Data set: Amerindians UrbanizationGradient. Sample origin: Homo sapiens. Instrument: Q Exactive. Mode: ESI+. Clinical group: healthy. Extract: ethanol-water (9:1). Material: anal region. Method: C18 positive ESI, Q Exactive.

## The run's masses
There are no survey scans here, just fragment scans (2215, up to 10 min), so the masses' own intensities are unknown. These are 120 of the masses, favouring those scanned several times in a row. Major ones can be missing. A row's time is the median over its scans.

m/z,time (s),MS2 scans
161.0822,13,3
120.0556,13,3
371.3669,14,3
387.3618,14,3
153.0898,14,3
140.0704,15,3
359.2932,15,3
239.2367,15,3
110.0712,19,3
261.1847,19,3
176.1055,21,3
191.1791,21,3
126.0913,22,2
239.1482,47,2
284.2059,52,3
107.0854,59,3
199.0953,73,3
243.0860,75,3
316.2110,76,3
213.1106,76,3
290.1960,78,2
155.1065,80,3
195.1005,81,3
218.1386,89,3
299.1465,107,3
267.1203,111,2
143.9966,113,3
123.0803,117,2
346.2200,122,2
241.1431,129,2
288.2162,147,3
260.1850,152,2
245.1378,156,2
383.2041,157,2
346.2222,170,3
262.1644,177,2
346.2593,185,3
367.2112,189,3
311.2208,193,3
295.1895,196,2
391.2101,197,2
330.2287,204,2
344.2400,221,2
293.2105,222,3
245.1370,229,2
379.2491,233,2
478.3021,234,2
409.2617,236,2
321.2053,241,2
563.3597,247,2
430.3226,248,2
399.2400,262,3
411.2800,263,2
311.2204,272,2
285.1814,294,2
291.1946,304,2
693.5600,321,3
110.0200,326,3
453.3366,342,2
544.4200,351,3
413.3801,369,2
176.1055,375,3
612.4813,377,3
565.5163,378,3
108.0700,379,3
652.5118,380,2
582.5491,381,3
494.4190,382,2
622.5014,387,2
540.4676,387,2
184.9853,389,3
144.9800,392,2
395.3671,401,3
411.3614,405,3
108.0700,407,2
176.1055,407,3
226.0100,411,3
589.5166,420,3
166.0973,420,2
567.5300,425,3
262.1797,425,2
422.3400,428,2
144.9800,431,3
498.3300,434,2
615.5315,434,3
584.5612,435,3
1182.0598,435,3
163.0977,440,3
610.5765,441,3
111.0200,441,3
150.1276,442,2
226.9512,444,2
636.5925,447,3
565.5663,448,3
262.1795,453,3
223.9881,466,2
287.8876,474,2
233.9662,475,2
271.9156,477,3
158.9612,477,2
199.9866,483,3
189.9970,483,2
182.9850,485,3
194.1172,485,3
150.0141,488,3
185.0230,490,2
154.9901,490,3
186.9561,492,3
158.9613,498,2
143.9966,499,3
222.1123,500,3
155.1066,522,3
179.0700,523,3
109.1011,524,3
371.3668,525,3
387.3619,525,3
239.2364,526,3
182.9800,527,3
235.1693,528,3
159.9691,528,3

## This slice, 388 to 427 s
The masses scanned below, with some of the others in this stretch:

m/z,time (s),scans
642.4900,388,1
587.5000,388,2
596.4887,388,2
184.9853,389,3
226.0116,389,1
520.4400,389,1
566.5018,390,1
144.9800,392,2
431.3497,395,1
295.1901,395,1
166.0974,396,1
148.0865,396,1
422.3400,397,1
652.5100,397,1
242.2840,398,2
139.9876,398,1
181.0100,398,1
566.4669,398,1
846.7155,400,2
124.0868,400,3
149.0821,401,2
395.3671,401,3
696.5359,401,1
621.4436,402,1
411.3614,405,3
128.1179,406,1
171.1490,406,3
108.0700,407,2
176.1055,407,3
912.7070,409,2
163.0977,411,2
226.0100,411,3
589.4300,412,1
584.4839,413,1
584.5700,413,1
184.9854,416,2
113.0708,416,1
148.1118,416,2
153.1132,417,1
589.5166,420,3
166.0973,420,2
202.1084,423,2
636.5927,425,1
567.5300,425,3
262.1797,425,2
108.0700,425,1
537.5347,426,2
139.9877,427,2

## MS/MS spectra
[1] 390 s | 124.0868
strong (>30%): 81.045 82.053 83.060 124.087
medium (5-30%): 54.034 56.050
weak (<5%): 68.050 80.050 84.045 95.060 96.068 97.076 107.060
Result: The ion is C6H10N3+. Confidence 1.00.
Peak formulas, by exact mass: m/z 54.034 C3H4N+ (C3H6N2 lost) | m/z 56.050 C3H6N+ (C3H4N2 lost) | m/z 68.050 C4H6N+ (C2H4N2 lost) | m/z 81.045 C4H5N2+ (C2H5N lost) | m/z 83.060 C4H7N2+ (C2H3N lost) | m/z 95.060 C5H7N2+ (CH3N lost) | m/z 97.076 C5H9N2+ (HCN lost) | m/z 107.060 C6H7N2+ (NH3 lost) | m/z 124.087 C6H10N3+ (precursor)

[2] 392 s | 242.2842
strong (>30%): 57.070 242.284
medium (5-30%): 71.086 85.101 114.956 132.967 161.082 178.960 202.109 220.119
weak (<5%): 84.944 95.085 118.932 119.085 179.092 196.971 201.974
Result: The ion is C16H36N+. Confidence 1.00.
Peak formulas, by exact mass: m/z 57.070 C4H9+ (C12H27N lost) | m/z 71.086 C5H11+ (C11H25N lost) | m/z 85.101 C6H13+ (C10H23N lost) | m/z 242.284 C16H36N+ (precursor)

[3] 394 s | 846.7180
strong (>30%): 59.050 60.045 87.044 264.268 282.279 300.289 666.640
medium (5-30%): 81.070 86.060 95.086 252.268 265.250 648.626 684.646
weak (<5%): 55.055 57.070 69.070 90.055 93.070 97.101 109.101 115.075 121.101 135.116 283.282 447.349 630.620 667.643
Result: By mass alone: 95.086 C7H11+, 87.044 C4H7O2+, 86.060 C4H8NO+, 81.070 C6H9+, 60.045 C2H6NO+, 59.050 C3H7O+.

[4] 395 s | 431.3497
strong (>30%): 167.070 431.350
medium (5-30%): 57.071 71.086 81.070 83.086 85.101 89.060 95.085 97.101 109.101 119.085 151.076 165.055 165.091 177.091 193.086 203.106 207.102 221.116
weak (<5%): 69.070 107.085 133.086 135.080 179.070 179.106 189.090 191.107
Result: Ion C28H47O3+, likely [M+H]+ of C28H46O3; structure open. Confidence 0.74.
Ranked candidates for C28H46O3 [M+H]+: CC(=CCC1=C(O)C(C)=C(C)C(=O)C1=O)CCCC(C)CCCC(C)CCCC(C)C: 25% | CC1=C(C)C2=C(CCC(C)(CCCC(C)CCCC(C)CCCC(C)C)O2)C(=O)C1=O: 19% | 2-hexadecyl-2,7,8-trimethyl-3,4-dihydrochromene-5,6-dione, CCCCCCCCCCCCCCCCC1(C)CCC2=C(O1)C(C)=C(C)C(=O)C2=O: 3% | none of these: 53%
Peak formulas, by exact mass: m/z 57.071 C4H9+ | m/z 69.070 C5H9+ | m/z 71.086 C5H11+ | m/z 81.070 C6H9+ | m/z 83.086 C6H11+ | m/z 85.101 C6H13+ | m/z 95.085 C7H11+ | m/z 97.101 C7H13+ | m/z 109.101 C8H13+ | m/z 119.085 C9H11+ | m/z 151.076 C9H11O2+ | m/z 165.055 C9H9O3+ | m/z 165.091 C10H13O2+ | m/z 167.070 C9H11O3+ | m/z 177.091 C11H13O2+ | m/z 179.070 C10H11O3+ | m/z 179.106 C11H15O2+ | m/z 193.086 C11H13O3+ | m/z 203.106 C13H15O2+ | m/z 207.102 C12H15O3+ | m/z 221.116 C13H17O3+ | m/z 431.350 C28H47O3+ (precursor)

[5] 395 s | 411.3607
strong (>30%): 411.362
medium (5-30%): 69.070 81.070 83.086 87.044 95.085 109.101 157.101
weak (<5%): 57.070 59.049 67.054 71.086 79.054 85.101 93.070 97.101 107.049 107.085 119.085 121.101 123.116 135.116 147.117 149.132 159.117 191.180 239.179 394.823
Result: Ion C29H47O+, likely [M+H]+ of C29H46O; structure open. Confidence 0.79.
Ranked candidates: Stigmasta-3,5-dien-7-one, CCC(CCC(C)C1CCC2C3C(=O)C=C4C=CCCC4(C)C3CCC12C)C(C)C as [M+H]+: 32% | CCC(CCC(C)C1CCC2C3C(=O)C=C4CC(O)CCC4(C)C3CCC12C)C(C)C as [M+H-H2O]+: 6% | Stigmasta-4,6-dien-3-one, CCC(CCC(C)C1CCC2C3C=CC4=CC(=O)CCC4(C)C3CCC12C)C(C)C as [M+H]+: 4% | none of these: 58%
Peak formulas, by exact mass: m/z 57.070 C4H9+ | m/z 59.049 C3H7O+ | m/z 67.054 C5H7+ | m/z 69.070 C5H9+ | m/z 71.086 C5H11+ | m/z 79.054 C6H7+ | m/z 81.070 C6H9+ | m/z 83.086 C6H11+ | m/z 85.101 C6H13+ | m/z 93.070 C7H9+ | m/z 95.085 C7H11+ | m/z 97.101 C7H13+ | m/z 107.049 C7H7O+ | m/z 107.085 C8H11+ | m/z 109.101 C8H13+ | m/z 119.085 C9H11+ | m/z 123.116 C9H15+ | m/z 135.116 C10H15+ | m/z 147.117 C11H15+ | m/z 149.132 C11H17+ | m/z 157.101 C12H13+ | m/z 159.117 C12H15+ | m/z 191.180 C14H23+ | m/z 239.179 C18H23+ (C11H24O lost) | m/z 411.362 C29H47O+ (precursor)

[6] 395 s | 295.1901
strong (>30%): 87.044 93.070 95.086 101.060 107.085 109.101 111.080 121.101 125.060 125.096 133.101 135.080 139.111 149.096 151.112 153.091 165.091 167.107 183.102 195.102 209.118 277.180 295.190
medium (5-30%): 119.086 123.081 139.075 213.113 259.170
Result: The ion is C17H27O4+. Confidence 0.99.
Peak formulas, by exact mass: m/z 87.044 C4H7O2+ | m/z 93.070 C7H9+ | m/z 95.086 C7H11+ | m/z 101.060 C5H9O2+ (C12H18O2 lost) | m/z 107.085 C8H11+ (C9H16O4 lost) | m/z 109.101 C8H13+ (C9H14O4 lost) | m/z 111.080 C7H11O+ (C10H16O3 lost) | m/z 119.086 C9H11+ (C8H16O4 lost) | m/z 125.060 C7H9O2+ (C10H18O2 lost) | m/z 135.080 C9H11O+ (C8H16O3 lost) | m/z 139.075 C8H11O2+ (C9H16O2 lost) | m/z 139.111 C9H15O+ (C8H12O3 lost) | m/z 149.096 C10H13O+ (C7H14O3 lost) | m/z 151.112 C10H15O+ (C7H12O3 lost) | m/z 153.091 C9H13O2+ (C8H14O2 lost) | m/z 165.091 C10H13O2+ (C7H14O2 lost) | m/z 167.107 C10H15O2+ (C7H12O2 lost) | m/z 183.102 C10H15O3+ (C7H12O lost) | m/z 195.102 C11H15O3+ (C6H12O lost) | m/z 209.118 C12H17O3+ (C5H10O lost) | m/z 213.113 C11H17O4+ (C6H10 lost) | m/z 259.170 C17H23O2+ (2 H2O lost) | m/z 277.180 C17H25O3+ (H2O lost) | m/z 295.190 C17H27O4+ (precursor)

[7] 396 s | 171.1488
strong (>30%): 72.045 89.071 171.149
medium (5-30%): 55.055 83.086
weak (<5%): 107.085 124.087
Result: Ion C9H19N2O+, likely [M+H]+ of C9H18N2O; structure open. Confidence 0.90.
Ranked candidates for C9H18N2O [M+H]+: 3-Cyclohexyl-1,1-dimethylurea, CN(C)C(=O)NC1CCCCC1: 28% | none of these: 72%
Peak formulas, by exact mass: m/z 55.055 C4H7+ (C5H12N2O lost) | m/z 72.045 C3H6NO+ (C6H13N lost) | m/z 83.086 C6H11+ (C3H8N2O lost) | m/z 89.071 C3H9N2O+ (C6H10 lost) | m/z 171.149 C9H19N2O+ (precursor)

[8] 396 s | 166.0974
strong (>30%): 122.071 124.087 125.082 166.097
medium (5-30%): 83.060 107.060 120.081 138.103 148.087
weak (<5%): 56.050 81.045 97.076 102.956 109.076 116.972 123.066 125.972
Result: Ion C8H12N3O+, likely [M+H]+ of C8H11N3O; structure open. Confidence 0.87.
Ranked candidates for C8H11N3O [M+H]+: N-[(2-methylpyrimidin-4-yl)methyl]acetamide, CC(=O)NCc1ccnc(C)n1: 5% | CC(=O)Cc1cnc(C)nc1N (in silico): 5% | Cc1ncc(CCC=O)c(N)n1 (in silico): 3% | none of these: 87%
Peak formulas, by exact mass: m/z 83.060 C4H7N2+ (C4H5NO lost) | m/z 97.076 C5H9N2+ (C3H3NO lost) | m/z 107.060 C6H7N2+ (C2H5NO lost) | m/z 122.071 C6H8N3+ (C2H4O lost) | m/z 124.087 C6H10N3+ (C2H2O lost) | m/z 138.103 C7H12N3+ (CO lost) | m/z 148.087 C8H10N3+ (H2O lost) | m/z 166.097 C8H12N3O+ (precursor)

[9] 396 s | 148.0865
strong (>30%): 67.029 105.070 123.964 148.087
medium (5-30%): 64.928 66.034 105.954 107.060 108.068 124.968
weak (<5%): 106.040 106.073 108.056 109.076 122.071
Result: Ion formula probably C8H10N3+.

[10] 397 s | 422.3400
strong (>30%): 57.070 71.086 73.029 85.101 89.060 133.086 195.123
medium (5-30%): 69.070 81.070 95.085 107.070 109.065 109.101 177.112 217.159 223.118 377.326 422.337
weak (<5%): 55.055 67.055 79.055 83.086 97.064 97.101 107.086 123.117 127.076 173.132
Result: By mass alone: 109.101 C8H13+, 107.070 C4H11O3+, 95.085 C7H11+, 89.060 C4H9O2+, 85.101 C6H13+, 81.070 C6H9+, 73.029 C3H5O2+, 71.086 C5H11+, 69.070 C5H9+, 57.070 C4H9+. Often a marker: 89.060 (polyethylene glycol unit); isomers are possible.

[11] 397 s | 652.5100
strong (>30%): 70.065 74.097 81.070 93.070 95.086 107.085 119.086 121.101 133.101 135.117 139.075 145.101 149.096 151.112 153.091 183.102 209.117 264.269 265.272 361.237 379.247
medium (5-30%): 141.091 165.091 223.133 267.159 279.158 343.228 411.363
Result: Ion formula probably C38H70NO7+. Confidence 0.72.
Peak formulas, by exact mass: m/z 81.070 C6H9+ | m/z 93.070 C7H9+ | m/z 95.086 C7H11+ | m/z 107.085 C8H11+ | m/z 119.086 C9H11+ | m/z 135.117 C10H15+ | m/z 139.075 C8H11O2+ | m/z 141.091 C8H13O2+ | m/z 145.101 C11H13+ | m/z 149.096 C10H13O+ | m/z 151.112 C10H15O+ | m/z 153.091 C9H13O2+ | m/z 165.091 C10H13O2+ | m/z 183.102 C10H15O3+ | m/z 209.117 C12H17O3+ | m/z 223.133 C13H19O3+ | m/z 264.269 C18H34N+ | m/z 267.159 C15H23O4+ | m/z 279.158 C16H23O4+ | m/z 343.228 C22H31O3+ | m/z 379.247 C22H35O5+

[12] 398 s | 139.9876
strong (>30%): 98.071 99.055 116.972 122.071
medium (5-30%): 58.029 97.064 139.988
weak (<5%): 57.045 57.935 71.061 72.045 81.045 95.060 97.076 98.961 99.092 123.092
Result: Likely inorganic or metal-containing ion. This scan alone may not settle the call. Confidence 0.78.

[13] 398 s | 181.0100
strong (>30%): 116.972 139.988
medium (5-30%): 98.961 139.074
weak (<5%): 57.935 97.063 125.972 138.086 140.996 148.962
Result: Likely inorganic or metal-containing ion. This scan alone may not settle the call. Confidence 0.78.

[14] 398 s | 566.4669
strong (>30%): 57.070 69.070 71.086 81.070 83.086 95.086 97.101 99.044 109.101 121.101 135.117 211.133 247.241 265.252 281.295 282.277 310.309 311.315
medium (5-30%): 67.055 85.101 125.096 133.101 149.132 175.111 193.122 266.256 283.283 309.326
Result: By mass alone: 149.132 C11H17+, 135.117 C10H15+, 109.101 C8H13+, 97.101 C7H13+, 95.086 C7H11+, 85.101 C6H13+, 83.086 C6H11+, 81.070 C6H9+, 71.086 C5H11+, 69.070 C5H9+, 67.055 C5H7+, 57.070 C4H9+.

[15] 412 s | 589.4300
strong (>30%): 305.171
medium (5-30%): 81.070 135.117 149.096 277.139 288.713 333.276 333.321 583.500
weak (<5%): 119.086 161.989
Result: By mass alone: 135.117 C10H15+, 81.070 C6H9+.

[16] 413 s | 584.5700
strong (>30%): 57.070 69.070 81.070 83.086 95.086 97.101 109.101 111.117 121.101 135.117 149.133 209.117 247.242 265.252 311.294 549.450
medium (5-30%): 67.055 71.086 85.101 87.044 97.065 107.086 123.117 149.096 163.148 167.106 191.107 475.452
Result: By mass alone: 163.148 C12H19+, 149.133 C11H17+, 149.096 C10H13O+, 135.117 C10H15+, 123.117 C9H15+, 111.117 C8H15+, 109.101 C8H13+, 107.086 C8H11+, 97.101 C7H13+, 95.086 C7H11+, 87.044 C4H7O2+, 85.101 C6H13+, 83.086 C6H11+, 81.070 C6H9+, 71.086 C5H11+, 69.070 C5H9+, 67.055 C5H7+, 57.070 C4H9+.

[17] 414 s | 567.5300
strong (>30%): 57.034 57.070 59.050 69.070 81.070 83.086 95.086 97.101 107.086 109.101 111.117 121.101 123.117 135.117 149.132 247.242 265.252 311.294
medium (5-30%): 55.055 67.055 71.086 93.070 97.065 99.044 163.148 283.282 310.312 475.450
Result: By mass alone: 163.148 C12H19+, 149.132 C11H17+, 135.117 C10H15+, 123.117 C9H15+, 111.117 C8H15+, 109.101 C8H13+, 107.086 C8H11+, 97.101 C7H13+, 95.086 C7H11+, 93.070 C7H9+, 83.086 C6H11+, 81.070 C6H9+, 71.086 C5H11+, 69.070 C5H9+, 67.055 C5H7+, 59.050 C3H7O+, 57.070 C4H9+, 57.034 C3H5O+, 55.055 C4H7+.

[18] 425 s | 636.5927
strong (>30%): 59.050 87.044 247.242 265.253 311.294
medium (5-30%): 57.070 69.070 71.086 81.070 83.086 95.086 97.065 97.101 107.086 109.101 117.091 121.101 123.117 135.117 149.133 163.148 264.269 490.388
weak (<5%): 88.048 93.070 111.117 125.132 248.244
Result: Ion formula probably C40H78NO4+. Confidence 0.50.
Peak formulas, by exact mass: m/z 57.070 C4H9+ | m/z 59.050 C3H7O+ | m/z 69.070 C5H9+ | m/z 71.086 C5H11+ | m/z 81.070 C6H9+ | m/z 83.086 C6H11+ | m/z 87.044 C4H7O2+ | m/z 93.070 C7H9+ | m/z 95.086 C7H11+ | m/z 97.065 C6H9O+ | m/z 97.101 C7H13+ | m/z 107.086 C8H11+ | m/z 109.101 C8H13+ | m/z 111.117 C8H15+ | m/z 117.091 C6H13O2+ | m/z 123.117 C9H15+ | m/z 125.132 C9H17+ | m/z 135.117 C10H15+ | m/z 149.133 C11H17+ | m/z 163.148 C12H19+ | m/z 247.242 C18H31+ | m/z 264.269 C18H34N+ | m/z 265.253 C18H33O+ | m/z 311.294 C20H39O2+

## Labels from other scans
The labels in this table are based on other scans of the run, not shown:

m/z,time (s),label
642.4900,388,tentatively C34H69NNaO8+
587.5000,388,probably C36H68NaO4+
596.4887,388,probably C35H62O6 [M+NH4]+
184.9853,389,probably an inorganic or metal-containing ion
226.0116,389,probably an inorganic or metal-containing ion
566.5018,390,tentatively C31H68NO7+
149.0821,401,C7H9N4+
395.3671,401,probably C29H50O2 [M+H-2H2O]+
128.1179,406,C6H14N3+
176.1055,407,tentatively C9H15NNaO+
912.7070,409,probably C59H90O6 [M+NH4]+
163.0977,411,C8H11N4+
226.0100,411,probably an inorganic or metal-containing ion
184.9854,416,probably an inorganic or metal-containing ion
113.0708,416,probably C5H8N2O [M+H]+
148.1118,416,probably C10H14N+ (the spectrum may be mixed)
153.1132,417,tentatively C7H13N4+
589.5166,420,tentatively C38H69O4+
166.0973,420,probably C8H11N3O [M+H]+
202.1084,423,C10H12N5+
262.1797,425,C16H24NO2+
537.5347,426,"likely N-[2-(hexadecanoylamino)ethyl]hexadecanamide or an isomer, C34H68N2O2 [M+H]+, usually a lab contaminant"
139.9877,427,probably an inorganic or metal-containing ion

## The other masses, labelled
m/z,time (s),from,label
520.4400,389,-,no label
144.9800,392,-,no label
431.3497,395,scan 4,probably C28H46O3 [M+H]+
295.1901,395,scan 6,C17H27O4+
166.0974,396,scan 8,probably C8H11N3O [M+H]+
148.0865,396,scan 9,tentatively C8H10N3+
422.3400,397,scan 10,no label
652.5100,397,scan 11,tentatively C38H70NO7+
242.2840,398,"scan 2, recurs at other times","C16H36N+ (perhaps background, or a peak's tail)"
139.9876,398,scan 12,probably an inorganic or metal-containing ion
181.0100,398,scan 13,probably an inorganic or metal-containing ion
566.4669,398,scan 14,no label
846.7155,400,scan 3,no label
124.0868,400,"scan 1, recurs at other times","C6H10N3+ (perhaps background, or a peak's tail)"
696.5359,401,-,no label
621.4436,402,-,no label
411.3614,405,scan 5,probably C29H46O [M+H]+
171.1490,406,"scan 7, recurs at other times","probably C9H18N2O [M+H]+ (perhaps background, or a peak's tail)"
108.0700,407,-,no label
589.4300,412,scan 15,no label
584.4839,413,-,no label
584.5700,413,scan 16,no label
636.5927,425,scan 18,tentatively C40H78NO4+
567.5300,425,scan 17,no label
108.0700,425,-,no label